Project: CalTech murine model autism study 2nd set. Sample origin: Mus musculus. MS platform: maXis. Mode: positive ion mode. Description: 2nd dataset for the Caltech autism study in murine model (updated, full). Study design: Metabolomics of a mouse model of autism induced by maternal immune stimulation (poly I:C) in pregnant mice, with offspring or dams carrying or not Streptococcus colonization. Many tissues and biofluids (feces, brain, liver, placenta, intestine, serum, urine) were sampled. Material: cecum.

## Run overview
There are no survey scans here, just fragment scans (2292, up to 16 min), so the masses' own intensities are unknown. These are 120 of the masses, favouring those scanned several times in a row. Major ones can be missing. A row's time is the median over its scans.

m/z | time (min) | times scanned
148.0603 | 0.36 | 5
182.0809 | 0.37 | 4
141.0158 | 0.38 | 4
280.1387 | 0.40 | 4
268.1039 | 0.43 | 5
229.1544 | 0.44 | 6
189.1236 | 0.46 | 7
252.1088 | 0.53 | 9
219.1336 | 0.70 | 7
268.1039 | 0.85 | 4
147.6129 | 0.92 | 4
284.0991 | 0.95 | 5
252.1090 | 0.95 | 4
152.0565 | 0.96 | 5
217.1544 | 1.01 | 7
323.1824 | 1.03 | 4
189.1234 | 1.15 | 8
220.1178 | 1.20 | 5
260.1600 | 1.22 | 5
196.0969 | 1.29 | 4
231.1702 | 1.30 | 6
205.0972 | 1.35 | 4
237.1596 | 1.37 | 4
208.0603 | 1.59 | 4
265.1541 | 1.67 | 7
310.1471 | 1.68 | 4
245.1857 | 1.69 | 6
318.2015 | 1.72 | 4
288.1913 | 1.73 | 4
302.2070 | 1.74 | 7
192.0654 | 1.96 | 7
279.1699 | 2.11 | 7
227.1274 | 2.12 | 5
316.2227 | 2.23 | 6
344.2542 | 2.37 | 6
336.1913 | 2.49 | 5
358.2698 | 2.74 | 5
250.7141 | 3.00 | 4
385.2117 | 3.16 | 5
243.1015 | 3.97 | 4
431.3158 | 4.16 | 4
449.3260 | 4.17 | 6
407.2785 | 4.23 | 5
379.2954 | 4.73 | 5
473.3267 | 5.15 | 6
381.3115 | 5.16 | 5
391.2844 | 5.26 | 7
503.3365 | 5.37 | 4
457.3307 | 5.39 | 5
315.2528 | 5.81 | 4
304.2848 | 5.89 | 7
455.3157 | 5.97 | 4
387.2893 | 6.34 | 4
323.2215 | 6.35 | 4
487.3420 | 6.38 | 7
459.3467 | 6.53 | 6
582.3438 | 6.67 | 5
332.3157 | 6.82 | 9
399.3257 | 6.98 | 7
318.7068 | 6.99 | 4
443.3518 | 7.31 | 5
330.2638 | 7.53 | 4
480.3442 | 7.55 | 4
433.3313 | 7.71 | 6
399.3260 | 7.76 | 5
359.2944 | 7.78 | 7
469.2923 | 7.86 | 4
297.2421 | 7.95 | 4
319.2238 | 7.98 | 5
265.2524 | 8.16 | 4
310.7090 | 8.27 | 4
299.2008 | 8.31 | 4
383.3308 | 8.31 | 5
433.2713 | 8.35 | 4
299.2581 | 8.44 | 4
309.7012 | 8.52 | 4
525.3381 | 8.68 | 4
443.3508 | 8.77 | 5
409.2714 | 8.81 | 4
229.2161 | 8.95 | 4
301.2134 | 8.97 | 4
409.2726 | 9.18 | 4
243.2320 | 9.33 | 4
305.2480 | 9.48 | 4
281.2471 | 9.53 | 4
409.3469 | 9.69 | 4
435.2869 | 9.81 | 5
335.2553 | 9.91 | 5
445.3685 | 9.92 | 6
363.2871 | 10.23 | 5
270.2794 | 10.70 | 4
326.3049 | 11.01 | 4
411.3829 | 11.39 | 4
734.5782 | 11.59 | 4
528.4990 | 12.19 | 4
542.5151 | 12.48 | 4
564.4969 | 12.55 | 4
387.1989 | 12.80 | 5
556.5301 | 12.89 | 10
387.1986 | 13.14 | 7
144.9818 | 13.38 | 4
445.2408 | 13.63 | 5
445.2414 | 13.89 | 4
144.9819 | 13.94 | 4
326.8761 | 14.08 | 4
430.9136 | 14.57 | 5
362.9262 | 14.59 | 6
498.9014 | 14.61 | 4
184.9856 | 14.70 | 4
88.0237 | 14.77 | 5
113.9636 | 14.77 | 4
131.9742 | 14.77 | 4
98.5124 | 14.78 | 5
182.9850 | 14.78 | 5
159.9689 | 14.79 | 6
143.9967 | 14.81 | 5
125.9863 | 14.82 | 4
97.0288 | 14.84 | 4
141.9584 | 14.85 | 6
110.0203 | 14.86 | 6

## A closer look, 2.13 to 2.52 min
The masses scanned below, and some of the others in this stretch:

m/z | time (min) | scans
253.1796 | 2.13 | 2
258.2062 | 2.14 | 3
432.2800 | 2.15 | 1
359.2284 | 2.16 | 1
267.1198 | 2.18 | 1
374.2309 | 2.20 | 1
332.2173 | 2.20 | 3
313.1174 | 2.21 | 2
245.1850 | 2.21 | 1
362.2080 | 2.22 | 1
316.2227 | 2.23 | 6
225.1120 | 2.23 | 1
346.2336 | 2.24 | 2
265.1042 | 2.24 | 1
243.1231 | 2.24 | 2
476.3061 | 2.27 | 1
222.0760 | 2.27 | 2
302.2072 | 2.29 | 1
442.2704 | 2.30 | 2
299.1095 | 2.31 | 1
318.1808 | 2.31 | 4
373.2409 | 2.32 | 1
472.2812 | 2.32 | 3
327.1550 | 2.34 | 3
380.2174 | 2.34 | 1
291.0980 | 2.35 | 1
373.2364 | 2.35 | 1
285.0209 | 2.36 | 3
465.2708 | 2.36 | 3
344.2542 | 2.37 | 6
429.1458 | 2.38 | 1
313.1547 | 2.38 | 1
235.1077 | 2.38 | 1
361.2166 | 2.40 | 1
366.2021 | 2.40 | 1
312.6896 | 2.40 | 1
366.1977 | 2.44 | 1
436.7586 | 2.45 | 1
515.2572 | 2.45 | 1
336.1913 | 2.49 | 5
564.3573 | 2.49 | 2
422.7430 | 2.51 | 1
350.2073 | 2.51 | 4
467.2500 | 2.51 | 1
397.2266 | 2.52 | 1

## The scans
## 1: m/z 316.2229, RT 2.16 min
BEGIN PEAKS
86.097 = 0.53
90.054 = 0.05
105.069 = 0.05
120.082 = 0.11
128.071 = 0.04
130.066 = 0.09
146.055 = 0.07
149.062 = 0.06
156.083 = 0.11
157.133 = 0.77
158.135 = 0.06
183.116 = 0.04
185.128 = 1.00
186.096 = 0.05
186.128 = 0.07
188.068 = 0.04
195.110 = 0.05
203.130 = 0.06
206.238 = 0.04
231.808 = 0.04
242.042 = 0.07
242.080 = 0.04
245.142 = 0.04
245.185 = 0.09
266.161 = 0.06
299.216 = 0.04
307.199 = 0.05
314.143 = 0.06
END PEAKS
Ion C15H30N3O4+, likely [M+H]+ of C15H29N3O4; structure open. This scan alone may not settle the call.
Structure candidates for C15H29N3O4 [M+H]+, most likely first:
Leu-Ala-Leu, CC(C)CC(N)C(=O)NC(C)C(=O)NC(CC(C)C)C(=O)O 0.15
Ile-Ala-Ile, CCC(C)C(N)C(=O)NC(C)C(=O)NC(C(=O)O)C(C)CC 0.06
Ala-Leu-Leu, CC(C)CC(NC(=O)C(CC(C)C)NC(=O)C(C)N)C(=O)O 0.05
Ala-Ile-Ile, CCC(C)C(NC(=O)C(NC(=O)C(C)N)C(C)CC)C(=O)O 0.05
Ile-Ala-Leu, CCC(C)C(N)C(=O)NC(C)C(=O)NC(CC(C)C)C(=O)O 0.04
none of these 0.65
Fragment ions:
m/z 245.185 C12H25N2O3+
m/z 188.068 C6H10N3O4+
m/z 186.128 C13H16N+
m/z 185.128 C9H17N2O2+
m/z 183.116 C14H15+
m/z 157.133 C8H17N2O+
m/z 146.055 C4H8N3O3+
m/z 128.071 C6H10NO2+
m/z 120.082 C8H10N+
m/z 105.069 C8H9+
m/z 90.054 C3H8NO2+
m/z 86.097 C5H12N+

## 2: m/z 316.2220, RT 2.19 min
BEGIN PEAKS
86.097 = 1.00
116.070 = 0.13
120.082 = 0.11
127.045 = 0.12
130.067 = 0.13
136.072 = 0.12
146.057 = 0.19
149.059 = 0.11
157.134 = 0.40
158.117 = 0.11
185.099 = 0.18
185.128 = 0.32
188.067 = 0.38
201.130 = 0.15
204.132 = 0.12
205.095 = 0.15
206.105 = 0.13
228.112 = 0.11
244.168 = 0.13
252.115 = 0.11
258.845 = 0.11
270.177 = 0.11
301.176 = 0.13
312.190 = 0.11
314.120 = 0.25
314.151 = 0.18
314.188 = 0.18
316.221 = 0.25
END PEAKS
Ion C15H30N3O4+, likely [M+H]+ of C15H29N3O4; structure open. This scan alone may not settle the call.
Structure candidates for C15H29N3O4 [M+H]+, most likely first:
Leu-Ala-Leu, CC(C)CC(N)C(=O)NC(C)C(=O)NC(CC(C)C)C(=O)O 0.13
Ile-Ala-Ile, CCC(C)C(N)C(=O)NC(C)C(=O)NC(C(=O)O)C(C)CC 0.06
Ala-Leu-Leu, CC(C)CC(NC(=O)C(CC(C)C)NC(=O)C(C)N)C(=O)O 0.05
Ala-Ile-Ile, CCC(C)C(NC(=O)C(NC(=O)C(C)N)C(C)CC)C(=O)O 0.05
Ile-Ala-Leu, CCC(C)C(N)C(=O)NC(C)C(=O)NC(CC(C)C)C(=O)O 0.03
none of these 0.68
Fragment ions:
m/z 316.221 C15H30N3O4+ precursor
m/z 228.112 C10H16N2O4+•
m/z 188.067 C6H10N3O4+
m/z 185.128 C9H17N2O2+
m/z 158.117 C8H16NO2+
m/z 157.134 C8H17N2O+
m/z 136.072 C3H10N3O3+
m/z 120.082 C8H10N+
m/z 116.070 C5H10NO2+
m/z 86.097 C5H12N+

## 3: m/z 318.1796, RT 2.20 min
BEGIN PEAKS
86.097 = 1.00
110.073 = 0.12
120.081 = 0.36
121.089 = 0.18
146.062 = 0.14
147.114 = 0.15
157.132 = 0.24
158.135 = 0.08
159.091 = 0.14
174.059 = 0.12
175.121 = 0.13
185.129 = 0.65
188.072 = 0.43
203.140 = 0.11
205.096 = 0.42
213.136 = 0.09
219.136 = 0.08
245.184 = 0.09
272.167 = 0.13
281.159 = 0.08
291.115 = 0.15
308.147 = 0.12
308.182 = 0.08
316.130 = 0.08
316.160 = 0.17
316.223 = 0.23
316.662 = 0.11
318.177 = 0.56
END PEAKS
By mass alone: 159.091 C10H11N2+, 120.081 C8H10N+, 86.097 C5H12N+. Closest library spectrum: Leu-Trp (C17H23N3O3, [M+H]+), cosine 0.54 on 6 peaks; too weak to name it.

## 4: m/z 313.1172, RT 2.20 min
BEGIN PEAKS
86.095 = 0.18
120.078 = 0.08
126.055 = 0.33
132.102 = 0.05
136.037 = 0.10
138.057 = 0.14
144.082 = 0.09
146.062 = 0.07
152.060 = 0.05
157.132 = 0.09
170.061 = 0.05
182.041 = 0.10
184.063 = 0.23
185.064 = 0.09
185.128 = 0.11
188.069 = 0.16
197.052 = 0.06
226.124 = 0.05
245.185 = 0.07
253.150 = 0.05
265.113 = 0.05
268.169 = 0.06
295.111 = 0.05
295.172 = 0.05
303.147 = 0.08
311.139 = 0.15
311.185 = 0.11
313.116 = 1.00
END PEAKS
Tentative composition C17H17N2O4+. This scan alone may not settle the call.

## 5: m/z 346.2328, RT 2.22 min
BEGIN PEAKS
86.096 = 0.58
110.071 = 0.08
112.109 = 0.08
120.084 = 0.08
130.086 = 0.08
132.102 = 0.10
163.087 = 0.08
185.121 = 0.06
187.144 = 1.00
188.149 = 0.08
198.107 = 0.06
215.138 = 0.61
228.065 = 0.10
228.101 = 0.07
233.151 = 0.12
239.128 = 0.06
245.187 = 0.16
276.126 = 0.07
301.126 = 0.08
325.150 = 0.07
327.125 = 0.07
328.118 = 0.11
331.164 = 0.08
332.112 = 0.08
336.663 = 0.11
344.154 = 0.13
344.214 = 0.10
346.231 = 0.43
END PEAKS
Ion C16H32N3O5+, likely [M+H]+ of C16H31N3O5; structure open. Likely class: Polypeptides. This scan alone may not settle the call.
Fragment ions:
m/z 346.231 C16H32N3O5+ precursor
m/z 245.187 C12H25N2O3+
m/z 239.128 C13H19O4+
m/z 233.151 C10H21N2O4+
m/z 215.138 C10H19N2O3+
m/z 187.144 C9H19N2O2+
m/z 163.087 C9H11N2O+
m/z 132.102 C6H14NO2+
m/z 130.086 C6H12NO2+
m/z 110.071 C5H8N3+
m/z 86.096 C5H12N+

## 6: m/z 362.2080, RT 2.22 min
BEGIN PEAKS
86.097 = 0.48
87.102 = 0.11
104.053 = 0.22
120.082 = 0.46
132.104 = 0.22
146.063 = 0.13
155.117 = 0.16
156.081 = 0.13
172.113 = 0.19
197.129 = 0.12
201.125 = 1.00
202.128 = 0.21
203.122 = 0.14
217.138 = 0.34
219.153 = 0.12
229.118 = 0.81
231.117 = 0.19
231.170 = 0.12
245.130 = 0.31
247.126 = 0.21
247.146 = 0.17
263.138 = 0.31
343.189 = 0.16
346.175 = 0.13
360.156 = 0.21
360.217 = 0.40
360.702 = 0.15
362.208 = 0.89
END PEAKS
Ion C19H28N3O4+, likely [M+H]+ of C19H27N3O4; structure open. This scan alone may not settle the call.
Structure candidates for C19H27N3O4 [M+H]+, most likely first:
Val-Phe-Pro, CC(C)C(N)C(=O)NC(Cc1ccccc1)C(=O)N1CCCC1C(=O)O 0.21
Phe-Val-Pro, CC(C)C(NC(=O)C(N)Cc1ccccc1)C(=O)N1CCCC1C(=O)O 0.09
CCCC(N)C(=O)NC(Cc1ccccc1)C(=O)N1CCCC1C(=O)O (in silico) 0.03
none of these 0.67
Fragment ions:
m/z 362.208 C19H28N3O4+ precursor
m/z 346.175 C18H24N3O4+
m/z 343.189 C19H25N3O3+•
m/z 263.138 C14H19N2O3+
m/z 245.130 C14H17N2O2+
m/z 231.170 C11H23N2O3+
m/z 231.117 C18H15+
m/z 229.118 C10H17N2O4+
m/z 201.125 C9H17N2O3+
m/z 197.129 C10H17N2O2+
m/z 172.113 C12H14N+
m/z 156.081 C11H10N+
m/z 120.082 C8H10N+
m/z 86.097 C5H12N+

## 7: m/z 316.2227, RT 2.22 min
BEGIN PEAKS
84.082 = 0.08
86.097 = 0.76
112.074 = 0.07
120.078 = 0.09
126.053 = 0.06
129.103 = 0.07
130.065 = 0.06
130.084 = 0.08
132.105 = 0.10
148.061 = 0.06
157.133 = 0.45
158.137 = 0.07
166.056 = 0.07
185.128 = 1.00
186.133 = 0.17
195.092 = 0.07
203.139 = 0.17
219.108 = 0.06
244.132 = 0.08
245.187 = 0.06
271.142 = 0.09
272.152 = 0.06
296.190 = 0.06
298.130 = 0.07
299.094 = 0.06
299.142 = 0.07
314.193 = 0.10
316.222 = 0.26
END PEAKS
Ion C15H30N3O4+, likely [M+H]+ of C15H29N3O4; structure open. This scan alone may not settle the call.
Structure candidates for C15H29N3O4 [M+H]+, most likely first:
Leu-Ala-Leu, CC(C)CC(N)C(=O)NC(C)C(=O)NC(CC(C)C)C(=O)O 0.15
Ile-Ala-Ile, CCC(C)C(N)C(=O)NC(C)C(=O)NC(C(=O)O)C(C)CC 0.06
Ala-Leu-Leu, CC(C)CC(NC(=O)C(CC(C)C)NC(=O)C(C)N)C(=O)O 0.05
Ala-Ile-Ile, CCC(C)C(NC(=O)C(NC(=O)C(C)N)C(C)CC)C(=O)O 0.05
Ile-Ala-Leu, CCC(C)C(N)C(=O)NC(C)C(=O)NC(CC(C)C)C(=O)O 0.04
none of these 0.65
Fragment ions:
m/z 316.222 C15H30N3O4+ precursor
m/z 245.187 C12H25N2O3+
m/z 203.139 C9H19N2O3+
m/z 185.128 C9H17N2O2+
m/z 157.133 C8H17N2O+
m/z 148.061 C5H10NO4+
m/z 130.065 C9H8N+
m/z 129.103 C6H13N2O+
m/z 86.097 C5H12N+

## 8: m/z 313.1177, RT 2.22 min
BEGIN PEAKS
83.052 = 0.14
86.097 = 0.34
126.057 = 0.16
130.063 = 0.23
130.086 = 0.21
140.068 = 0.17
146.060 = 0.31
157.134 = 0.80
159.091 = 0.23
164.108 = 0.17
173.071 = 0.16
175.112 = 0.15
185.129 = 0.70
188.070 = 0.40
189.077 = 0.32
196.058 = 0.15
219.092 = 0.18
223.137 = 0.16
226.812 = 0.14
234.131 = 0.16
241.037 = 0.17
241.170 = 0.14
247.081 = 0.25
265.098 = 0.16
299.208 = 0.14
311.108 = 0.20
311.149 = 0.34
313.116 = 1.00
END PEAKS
Tentative composition C17H17N2O4+. This scan alone may not settle the call.

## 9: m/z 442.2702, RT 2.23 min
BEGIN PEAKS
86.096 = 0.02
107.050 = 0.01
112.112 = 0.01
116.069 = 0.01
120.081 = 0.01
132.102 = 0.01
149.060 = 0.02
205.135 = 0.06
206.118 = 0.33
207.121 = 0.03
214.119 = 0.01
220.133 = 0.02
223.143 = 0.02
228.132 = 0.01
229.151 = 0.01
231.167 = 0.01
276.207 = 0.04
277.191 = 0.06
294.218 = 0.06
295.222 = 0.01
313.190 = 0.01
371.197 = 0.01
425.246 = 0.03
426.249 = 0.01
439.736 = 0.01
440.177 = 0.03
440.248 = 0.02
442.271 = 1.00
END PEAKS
Ion C25H36N3O4+, likely [M+H]+ of C25H35N3O4; structure open. Likely class: Phenols.
Structure candidates for C25H35N3O4 [M+H]+, most likely first:
NCCCCN(CCCNC(=O)CCc1ccc(O)cc1)C(=O)CCc1ccc(O)cc1 (in silico) 0.11
O=C(CCc1ccc(O)cc1)NCCCCNCCCNC(=O)CCc1ccc(O)cc1 (in silico) 0.05
none of these 0.84
Fragment ions:
m/z 442.271 C25H36N3O4+ precursor
m/z 425.246 C25H33N2O4+
m/z 313.190 C19H25N2O2+
m/z 294.218 C16H28N3O2+
m/z 277.191 C16H25N2O2+
m/z 276.207 C16H26N3O+
m/z 223.143 C12H19N2O2+
m/z 220.133 C13H18NO2+
m/z 206.118 C12H16NO2+
m/z 205.135 C12H17N2O+
m/z 149.060 C9H9O2+
m/z 86.096 C5H12N+

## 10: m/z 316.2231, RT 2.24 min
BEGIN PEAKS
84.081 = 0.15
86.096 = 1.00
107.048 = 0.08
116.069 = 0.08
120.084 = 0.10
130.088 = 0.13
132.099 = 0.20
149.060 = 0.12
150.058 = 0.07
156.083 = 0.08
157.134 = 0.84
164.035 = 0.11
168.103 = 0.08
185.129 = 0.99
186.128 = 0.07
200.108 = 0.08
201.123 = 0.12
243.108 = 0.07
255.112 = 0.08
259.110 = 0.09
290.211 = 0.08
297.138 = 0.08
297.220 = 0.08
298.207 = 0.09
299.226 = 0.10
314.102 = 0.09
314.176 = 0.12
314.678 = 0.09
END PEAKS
Ion C15H30N3O4+, likely [M+H]+ of C15H29N3O4; structure open.
Structure candidates for C15H29N3O4 [M+H]+, most likely first:
Leu-Ala-Leu, CC(C)CC(N)C(=O)NC(C)C(=O)NC(CC(C)C)C(=O)O 0.18
Ile-Ala-Ile, CCC(C)C(N)C(=O)NC(C)C(=O)NC(C(=O)O)C(C)CC 0.08
Ala-Leu-Leu, CC(C)CC(NC(=O)C(CC(C)C)NC(=O)C(C)N)C(=O)O 0.07
Ala-Ile-Ile, CCC(C)C(NC(=O)C(NC(=O)C(C)N)C(C)CC)C(=O)O 0.06
Ile-Ala-Leu, CCC(C)C(N)C(=O)NC(C)C(=O)NC(CC(C)C)C(=O)O 0.05
none of these 0.56
Fragment ions:
m/z 201.123 C9H17N2O3+
m/z 186.128 C13H16N+
m/z 185.129 C9H17N2O2+
m/z 168.103 C9H14NO2+
m/z 164.035 C8H6NO3+
m/z 157.134 C8H17N2O+
m/z 149.060 C9H9O2+
m/z 86.096 C5H12N+
m/z 84.081 C5H10N+

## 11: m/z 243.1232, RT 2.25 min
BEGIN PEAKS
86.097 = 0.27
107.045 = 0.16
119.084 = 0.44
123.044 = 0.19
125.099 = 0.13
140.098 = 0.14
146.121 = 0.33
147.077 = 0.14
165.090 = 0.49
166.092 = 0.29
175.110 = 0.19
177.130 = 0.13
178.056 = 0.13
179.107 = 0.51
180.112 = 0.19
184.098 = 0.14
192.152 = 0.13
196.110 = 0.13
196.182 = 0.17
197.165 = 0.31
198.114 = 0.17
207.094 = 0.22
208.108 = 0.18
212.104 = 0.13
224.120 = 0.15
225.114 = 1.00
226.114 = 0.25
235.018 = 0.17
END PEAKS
Neutral losses: CH2O2 + H2O to 179.107. By mass alone: 86.097 C5H12N+.

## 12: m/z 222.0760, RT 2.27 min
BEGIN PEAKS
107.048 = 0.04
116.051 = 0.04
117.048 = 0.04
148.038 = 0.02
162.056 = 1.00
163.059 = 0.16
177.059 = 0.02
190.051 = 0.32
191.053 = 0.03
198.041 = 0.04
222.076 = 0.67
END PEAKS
Ion C11H12NO4+, likely [M+H]+ of C11H11NO4; structure open.
Structure candidates for C11H11NO4 [M+H]+, most likely first:
Methyl 5-hydroxyoxindole-3-acetate, COC(=O)CC1C(=O)Nc2ccc(O)cc21 0.12
none of these 0.88
Fragment ions:
m/z 222.076 C11H12NO4+ precursor
m/z 190.051 C10H8NO3+
m/z 162.056 C9H8NO2+

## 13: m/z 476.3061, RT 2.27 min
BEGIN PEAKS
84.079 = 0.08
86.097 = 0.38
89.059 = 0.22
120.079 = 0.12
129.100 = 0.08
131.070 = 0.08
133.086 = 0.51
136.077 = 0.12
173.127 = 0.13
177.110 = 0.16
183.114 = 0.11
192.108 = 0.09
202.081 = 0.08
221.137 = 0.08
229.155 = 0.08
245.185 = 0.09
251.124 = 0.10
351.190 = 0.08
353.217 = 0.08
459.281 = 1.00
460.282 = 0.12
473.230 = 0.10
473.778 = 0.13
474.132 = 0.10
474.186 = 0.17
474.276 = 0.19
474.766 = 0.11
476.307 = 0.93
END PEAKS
Tentative composition C20H46NO11+.
Fragment ions:
m/z 476.307 C20H46NO11+ precursor
m/z 459.281 C20H43O11+
m/z 221.137 C10H21O5+
m/z 133.086 C6H13O3+
m/z 131.070 C6H11O3+
m/z 89.059 C4H9O2+

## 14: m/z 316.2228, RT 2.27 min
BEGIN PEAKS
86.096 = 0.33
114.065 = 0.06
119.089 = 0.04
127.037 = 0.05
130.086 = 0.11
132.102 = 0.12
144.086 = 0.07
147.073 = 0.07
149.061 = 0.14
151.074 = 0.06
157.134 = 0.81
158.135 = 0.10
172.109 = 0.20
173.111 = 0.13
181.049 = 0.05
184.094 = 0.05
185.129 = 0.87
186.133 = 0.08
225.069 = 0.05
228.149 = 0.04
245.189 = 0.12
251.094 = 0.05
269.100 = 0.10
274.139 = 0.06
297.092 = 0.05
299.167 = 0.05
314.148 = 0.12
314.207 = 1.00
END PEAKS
Ion C15H30N3O4+, likely [M+H]+ of C15H29N3O4; structure open.
Structure candidates for C15H29N3O4 [M+H]+, most likely first:
Ala-Leu-Leu, CC(C)CC(NC(=O)C(CC(C)C)NC(=O)C(C)N)C(=O)O 0.06
Ala-Ile-Ile, CCC(C)C(NC(=O)C(NC(=O)C(C)N)C(C)CC)C(=O)O 0.04
Ala-Leu-Ile, CCC(C)C(NC(=O)C(CC(C)C)NC(=O)C(C)N)C(=O)O 0.03
Ala-Ile-Leu, CCC(C)C(NC(=O)C(C)N)C(=O)NC(CC(C)C)C(=O)O 0.03
none of these 0.84
Fragment ions:
m/z 245.189 C15H23N3+•
m/z 228.149 C14H18N3+
m/z 185.129 C9H17N2O2+
m/z 172.109 C7H14N3O2+
m/z 157.134 C8H17N2O+
m/z 132.102 C6H14NO2+
m/z 130.086 C6H12NO2+
m/z 114.065 C4H8N3O+
m/z 86.096 C5H12N+

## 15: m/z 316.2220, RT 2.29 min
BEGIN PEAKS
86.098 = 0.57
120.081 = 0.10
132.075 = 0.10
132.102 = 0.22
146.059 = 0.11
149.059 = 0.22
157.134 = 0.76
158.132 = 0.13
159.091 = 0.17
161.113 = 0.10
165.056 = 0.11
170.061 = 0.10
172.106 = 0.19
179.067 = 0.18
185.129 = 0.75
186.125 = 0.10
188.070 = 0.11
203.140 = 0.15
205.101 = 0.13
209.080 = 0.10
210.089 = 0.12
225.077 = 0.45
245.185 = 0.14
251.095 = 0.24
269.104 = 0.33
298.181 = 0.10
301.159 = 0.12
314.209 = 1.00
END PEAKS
Composition C15H30N3O4+; not identified further. This scan alone may not settle the call.

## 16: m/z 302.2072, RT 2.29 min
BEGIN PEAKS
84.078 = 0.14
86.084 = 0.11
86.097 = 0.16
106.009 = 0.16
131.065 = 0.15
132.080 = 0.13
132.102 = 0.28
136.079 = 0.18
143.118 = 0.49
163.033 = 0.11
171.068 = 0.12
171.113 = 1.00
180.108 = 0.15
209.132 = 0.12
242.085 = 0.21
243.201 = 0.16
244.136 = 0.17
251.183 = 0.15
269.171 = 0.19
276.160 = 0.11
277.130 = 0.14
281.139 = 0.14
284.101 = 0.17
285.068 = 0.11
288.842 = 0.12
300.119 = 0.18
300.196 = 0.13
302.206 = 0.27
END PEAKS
Tentative composition C14H28N3O4+. This scan alone may not settle the call.

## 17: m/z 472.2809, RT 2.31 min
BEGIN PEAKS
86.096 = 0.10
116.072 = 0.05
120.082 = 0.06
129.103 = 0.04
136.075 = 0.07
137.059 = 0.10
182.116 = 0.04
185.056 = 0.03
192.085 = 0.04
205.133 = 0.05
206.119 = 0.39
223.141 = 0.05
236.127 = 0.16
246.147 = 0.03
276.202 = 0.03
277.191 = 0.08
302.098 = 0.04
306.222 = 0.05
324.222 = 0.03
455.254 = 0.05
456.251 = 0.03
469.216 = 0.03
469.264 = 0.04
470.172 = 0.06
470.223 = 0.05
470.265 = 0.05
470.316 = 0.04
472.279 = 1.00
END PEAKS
Neutral losses: NH3 to 455.254. Candidate ion formulas, none certain: C26H38N3O5+ 0.54; C23H42N3O5S+ 0.19. The first would be C26H37N3O5 as [M+H]+. Assuming C26H38N3O5+: fragment formulas: 456.251 C25H34N3O5+, 455.254 C26H35N2O5+, 306.222 C22H28N+, 277.191 C16H25N2O2+, 236.127 C13H18NO3+, 206.119 C12H16NO2+, 205.133 C12H17N2O+, 185.056 C7H9N2O4+, 137.059 C8H9O2+, 136.075 C8H10NO+, 129.103 C6H13N2O+, 120.082 C8H10N+, 116.072 C5H10NO2+, 86.096 C5H12N+.

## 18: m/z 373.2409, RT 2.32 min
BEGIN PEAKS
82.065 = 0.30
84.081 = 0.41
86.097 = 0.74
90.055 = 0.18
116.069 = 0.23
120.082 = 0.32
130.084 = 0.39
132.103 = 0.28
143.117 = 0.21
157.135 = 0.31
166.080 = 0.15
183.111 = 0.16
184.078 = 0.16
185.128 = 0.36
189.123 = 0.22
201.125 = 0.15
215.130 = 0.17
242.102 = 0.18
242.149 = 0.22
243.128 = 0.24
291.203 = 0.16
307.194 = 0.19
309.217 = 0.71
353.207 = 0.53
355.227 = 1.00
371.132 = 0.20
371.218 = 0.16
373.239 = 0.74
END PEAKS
By mass alone: 157.135 C8H17N2O+, 120.082 C8H10N+, 90.055 C3H8NO2+, 86.097 C5H12N+, 84.081 C5H10N+, 82.065 C5H8N+.

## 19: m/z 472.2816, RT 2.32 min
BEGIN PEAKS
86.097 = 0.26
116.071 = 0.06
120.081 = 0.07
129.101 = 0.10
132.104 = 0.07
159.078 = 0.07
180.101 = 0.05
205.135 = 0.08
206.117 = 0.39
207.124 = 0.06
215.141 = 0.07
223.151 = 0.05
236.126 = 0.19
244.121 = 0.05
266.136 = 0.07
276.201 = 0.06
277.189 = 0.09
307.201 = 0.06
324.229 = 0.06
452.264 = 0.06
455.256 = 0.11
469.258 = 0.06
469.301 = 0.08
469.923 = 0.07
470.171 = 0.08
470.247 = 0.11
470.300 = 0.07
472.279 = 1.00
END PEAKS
Neutral losses: NH3 to 455.256. Candidate ion formulas, none certain: C26H38N3O5+ 0.51; C23H42N3O5S+ 0.14. The first would be C26H37N3O5 as [M+H]+. Assuming C26H38N3O5+: fragments: 455.256 C26H35N2O5+, 324.229 C17H30N3O3+, 307.201 C17H27N2O3+, 236.126 C13H18NO3+, 207.124 C9H19O5+, 206.117 C12H16NO2+, 205.135 C12H17N2O+, 180.101 C10H14NO2+, 129.101 C6H13N2O+, 120.081 C8H10N+, 116.071 C5H10NO2+, 86.097 C5H12N+.

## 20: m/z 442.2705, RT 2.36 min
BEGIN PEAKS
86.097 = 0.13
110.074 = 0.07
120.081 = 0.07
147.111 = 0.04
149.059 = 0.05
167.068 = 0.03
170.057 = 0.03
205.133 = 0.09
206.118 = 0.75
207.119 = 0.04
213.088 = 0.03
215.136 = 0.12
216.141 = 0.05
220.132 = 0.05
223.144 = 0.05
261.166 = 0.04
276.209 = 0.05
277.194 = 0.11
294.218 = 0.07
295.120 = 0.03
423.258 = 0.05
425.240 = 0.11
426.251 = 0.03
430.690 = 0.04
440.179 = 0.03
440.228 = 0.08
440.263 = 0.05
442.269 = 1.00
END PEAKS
Ion C25H36N3O4+, likely [M+H]+ of C25H35N3O4; structure open. Likely class: Phenols.
Structure candidates for C25H35N3O4 [M+H]+, most likely first:
NCCCCN(CCCNC(=O)CCc1ccc(O)cc1)C(=O)CCc1ccc(O)cc1 (in silico) 0.13
O=C(CCc1ccc(O)cc1)NCCCCNCCCNC(=O)CCc1ccc(O)cc1 (in silico) 0.05
none of these 0.82
Fragment ions:
m/z 442.269 C25H36N3O4+ precursor
m/z 294.218 C16H28N3O2+
m/z 277.194 C21H25+
m/z 223.144 C12H19N2O2+
m/z 220.132 C13H18NO2+
m/z 213.088 C9H13N2O4+
m/z 206.118 C12H16NO2+
m/z 205.133 C12H17N2O+
m/z 149.059 C9H9O2+
m/z 120.081 C8H10N+
m/z 86.097 C5H12N+

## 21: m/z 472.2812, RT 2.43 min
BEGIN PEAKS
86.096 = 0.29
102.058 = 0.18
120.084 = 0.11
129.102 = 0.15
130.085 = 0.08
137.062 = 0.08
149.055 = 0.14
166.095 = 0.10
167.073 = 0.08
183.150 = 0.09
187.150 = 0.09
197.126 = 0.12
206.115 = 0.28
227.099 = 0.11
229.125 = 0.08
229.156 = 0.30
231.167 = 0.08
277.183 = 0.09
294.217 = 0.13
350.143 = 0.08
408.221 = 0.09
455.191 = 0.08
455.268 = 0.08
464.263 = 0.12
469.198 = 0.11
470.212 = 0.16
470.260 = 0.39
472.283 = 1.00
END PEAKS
By mass alone: 86.096 C5H12N+.

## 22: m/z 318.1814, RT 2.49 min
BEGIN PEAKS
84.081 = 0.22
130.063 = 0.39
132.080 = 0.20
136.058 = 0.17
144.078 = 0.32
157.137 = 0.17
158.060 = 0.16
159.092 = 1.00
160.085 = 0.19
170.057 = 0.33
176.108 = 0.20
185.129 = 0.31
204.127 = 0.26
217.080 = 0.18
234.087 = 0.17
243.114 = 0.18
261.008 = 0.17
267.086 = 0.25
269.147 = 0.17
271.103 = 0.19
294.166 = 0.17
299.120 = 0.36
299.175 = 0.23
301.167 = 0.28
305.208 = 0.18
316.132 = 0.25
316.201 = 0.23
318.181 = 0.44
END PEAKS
Tentative composition C17H24N3O3+. Likely class: Carboxylic acids and derivatives.
Structure candidates for C17H23N3O3 [M+H]+, most likely first:
tryptophylisoleucine, CCC(C)C(NC(=O)C(N)Cc1c[nH]c2ccccc12)C(=O)O 0.18
CC(C)CC(NC(=O)C(N)Cc1c[nH]c2ccccc12)C(=O)O 0.06
none of these 0.76
Fragment ions:
m/z 318.181 C17H24N3O3+ precursor
m/z 243.114 C14H15N2O2+
m/z 234.087 C11H12N3O3+
m/z 204.127 C12H16N2O+•
m/z 185.129 C9H17N2O2+
m/z 176.108 C11H14NO+
m/z 170.057 C6H8N3O3+
m/z 159.092 C10H11N2+
m/z 158.060 C10H8NO+
m/z 132.080 C9H10N+
m/z 84.081 C5H10N+

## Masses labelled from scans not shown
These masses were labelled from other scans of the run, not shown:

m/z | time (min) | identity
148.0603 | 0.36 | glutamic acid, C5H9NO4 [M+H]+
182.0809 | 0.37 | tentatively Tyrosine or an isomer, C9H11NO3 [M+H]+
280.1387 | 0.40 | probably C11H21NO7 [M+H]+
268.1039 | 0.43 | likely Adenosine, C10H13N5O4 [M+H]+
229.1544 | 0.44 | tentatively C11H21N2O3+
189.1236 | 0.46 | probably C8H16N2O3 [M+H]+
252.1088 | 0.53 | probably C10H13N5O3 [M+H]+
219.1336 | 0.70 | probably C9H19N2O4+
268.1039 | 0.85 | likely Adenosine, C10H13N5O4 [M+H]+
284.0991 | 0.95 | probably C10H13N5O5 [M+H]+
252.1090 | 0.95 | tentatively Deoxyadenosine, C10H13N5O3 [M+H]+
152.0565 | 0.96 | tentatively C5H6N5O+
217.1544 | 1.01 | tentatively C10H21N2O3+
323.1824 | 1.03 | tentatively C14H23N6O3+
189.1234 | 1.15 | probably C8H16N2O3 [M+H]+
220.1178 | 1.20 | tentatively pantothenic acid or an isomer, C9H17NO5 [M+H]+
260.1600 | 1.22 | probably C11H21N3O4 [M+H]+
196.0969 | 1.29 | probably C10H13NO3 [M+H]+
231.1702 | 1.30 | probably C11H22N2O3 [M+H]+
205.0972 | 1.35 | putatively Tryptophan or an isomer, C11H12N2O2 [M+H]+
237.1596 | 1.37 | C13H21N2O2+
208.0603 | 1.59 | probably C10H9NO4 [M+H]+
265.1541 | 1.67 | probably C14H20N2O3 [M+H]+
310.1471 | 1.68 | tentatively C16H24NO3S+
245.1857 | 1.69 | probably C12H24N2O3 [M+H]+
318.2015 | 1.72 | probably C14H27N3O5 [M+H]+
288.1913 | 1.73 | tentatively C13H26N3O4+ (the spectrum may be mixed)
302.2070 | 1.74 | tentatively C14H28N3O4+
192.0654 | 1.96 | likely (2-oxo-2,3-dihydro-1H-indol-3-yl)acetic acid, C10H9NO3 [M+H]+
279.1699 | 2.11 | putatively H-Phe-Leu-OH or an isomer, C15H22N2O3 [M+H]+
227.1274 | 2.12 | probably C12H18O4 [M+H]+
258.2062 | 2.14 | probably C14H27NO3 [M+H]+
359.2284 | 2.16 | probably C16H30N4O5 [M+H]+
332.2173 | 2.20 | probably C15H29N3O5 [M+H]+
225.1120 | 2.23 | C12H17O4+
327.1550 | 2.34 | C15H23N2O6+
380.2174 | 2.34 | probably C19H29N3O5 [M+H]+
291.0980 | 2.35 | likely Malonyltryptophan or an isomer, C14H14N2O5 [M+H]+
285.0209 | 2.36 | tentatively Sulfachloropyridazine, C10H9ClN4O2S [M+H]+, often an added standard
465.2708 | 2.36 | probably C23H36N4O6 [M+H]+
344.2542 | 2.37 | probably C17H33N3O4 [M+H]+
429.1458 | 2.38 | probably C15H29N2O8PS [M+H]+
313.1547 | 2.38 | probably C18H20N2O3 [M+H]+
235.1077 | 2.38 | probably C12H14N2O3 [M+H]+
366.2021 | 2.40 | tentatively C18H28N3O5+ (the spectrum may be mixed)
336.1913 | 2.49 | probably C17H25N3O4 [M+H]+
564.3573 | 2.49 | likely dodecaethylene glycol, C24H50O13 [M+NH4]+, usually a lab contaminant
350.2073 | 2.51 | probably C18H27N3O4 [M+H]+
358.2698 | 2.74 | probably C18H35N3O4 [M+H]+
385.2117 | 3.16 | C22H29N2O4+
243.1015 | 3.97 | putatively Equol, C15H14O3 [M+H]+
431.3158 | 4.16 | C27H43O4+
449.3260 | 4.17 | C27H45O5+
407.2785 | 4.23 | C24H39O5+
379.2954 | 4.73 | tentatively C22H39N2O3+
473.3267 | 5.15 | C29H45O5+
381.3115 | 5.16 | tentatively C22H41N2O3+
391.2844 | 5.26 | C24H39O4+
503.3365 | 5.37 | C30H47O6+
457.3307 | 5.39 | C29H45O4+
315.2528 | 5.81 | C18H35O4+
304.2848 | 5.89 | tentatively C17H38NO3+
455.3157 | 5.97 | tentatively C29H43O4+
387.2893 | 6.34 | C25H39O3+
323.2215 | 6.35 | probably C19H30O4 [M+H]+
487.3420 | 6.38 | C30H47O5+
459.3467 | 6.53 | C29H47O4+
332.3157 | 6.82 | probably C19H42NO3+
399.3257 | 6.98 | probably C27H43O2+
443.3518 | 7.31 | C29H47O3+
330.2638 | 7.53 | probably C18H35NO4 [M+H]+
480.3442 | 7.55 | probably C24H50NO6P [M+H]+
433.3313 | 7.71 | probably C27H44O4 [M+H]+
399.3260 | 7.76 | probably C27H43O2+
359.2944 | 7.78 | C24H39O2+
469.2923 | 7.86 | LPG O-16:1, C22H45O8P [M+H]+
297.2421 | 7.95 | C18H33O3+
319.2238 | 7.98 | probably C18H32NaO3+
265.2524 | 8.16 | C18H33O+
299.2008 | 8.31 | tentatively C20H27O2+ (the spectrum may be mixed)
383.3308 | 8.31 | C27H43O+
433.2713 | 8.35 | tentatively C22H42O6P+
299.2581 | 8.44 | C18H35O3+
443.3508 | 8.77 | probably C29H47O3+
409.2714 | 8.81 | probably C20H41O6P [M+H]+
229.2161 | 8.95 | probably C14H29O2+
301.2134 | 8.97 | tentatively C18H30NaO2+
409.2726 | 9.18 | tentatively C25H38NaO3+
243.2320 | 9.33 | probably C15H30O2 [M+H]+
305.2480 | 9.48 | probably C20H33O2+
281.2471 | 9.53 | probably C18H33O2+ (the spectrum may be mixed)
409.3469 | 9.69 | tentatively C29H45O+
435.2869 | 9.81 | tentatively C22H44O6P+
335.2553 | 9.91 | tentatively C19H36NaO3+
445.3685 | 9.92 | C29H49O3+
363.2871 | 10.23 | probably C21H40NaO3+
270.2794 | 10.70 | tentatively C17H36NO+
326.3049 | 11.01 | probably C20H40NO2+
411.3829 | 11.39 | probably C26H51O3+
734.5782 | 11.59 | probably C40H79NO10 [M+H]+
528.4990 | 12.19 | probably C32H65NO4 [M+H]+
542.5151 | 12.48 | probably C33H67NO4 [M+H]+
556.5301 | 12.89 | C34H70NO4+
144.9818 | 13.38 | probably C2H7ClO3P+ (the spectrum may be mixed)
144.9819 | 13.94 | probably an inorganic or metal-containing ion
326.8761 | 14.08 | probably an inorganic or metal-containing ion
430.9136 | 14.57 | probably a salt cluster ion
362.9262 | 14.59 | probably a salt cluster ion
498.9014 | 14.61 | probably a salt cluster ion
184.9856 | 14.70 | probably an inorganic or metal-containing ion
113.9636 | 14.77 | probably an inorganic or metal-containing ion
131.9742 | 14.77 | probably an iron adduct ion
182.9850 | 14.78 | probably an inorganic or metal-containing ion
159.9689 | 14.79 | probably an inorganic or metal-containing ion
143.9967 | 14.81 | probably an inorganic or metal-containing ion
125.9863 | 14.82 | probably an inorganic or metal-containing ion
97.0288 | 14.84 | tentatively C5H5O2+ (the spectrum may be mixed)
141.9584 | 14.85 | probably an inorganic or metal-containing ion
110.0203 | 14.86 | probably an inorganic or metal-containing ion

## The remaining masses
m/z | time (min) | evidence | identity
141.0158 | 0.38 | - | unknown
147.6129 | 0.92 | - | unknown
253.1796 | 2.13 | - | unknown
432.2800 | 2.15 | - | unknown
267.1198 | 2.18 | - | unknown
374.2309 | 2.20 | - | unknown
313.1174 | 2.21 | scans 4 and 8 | tentatively C17H17N2O4+
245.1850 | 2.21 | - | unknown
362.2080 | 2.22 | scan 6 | probably C19H27N3O4 [M+H]+
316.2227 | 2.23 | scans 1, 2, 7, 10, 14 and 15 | probably C15H29N3O4 [M+H]+
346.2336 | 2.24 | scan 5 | probably C16H31N3O5 [M+H]+
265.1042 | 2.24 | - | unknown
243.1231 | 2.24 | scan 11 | unknown
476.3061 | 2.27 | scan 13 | tentatively C20H46NO11+
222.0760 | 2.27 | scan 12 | probably C11H11NO4 [M+H]+
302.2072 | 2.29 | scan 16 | tentatively C14H28N3O4+
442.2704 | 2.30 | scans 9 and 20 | probably C25H35N3O4 [M+H]+
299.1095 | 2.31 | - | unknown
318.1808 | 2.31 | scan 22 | tentatively C17H24N3O3+
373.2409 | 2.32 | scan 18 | unknown
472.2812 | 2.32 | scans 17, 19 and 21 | unknown
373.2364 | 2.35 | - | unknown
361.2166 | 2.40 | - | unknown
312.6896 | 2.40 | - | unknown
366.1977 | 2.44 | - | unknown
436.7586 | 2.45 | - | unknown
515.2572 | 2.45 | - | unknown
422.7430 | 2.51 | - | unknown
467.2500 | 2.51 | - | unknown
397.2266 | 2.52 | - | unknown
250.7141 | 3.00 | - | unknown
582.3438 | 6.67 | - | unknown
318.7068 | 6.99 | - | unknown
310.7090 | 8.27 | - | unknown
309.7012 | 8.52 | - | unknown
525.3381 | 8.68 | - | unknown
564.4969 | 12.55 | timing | probably [M+Na]+ of the molecule that gives 542.5151 (C33H67NO4)
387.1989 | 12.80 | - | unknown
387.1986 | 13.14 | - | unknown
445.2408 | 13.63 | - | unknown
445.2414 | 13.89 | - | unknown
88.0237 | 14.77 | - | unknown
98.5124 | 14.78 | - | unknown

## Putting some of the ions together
- At 12.48 min, 2 masses probably come from one molecule, C33H67NO4: 542.5151 [M+H]+ and 564.4969 [M+Na]+.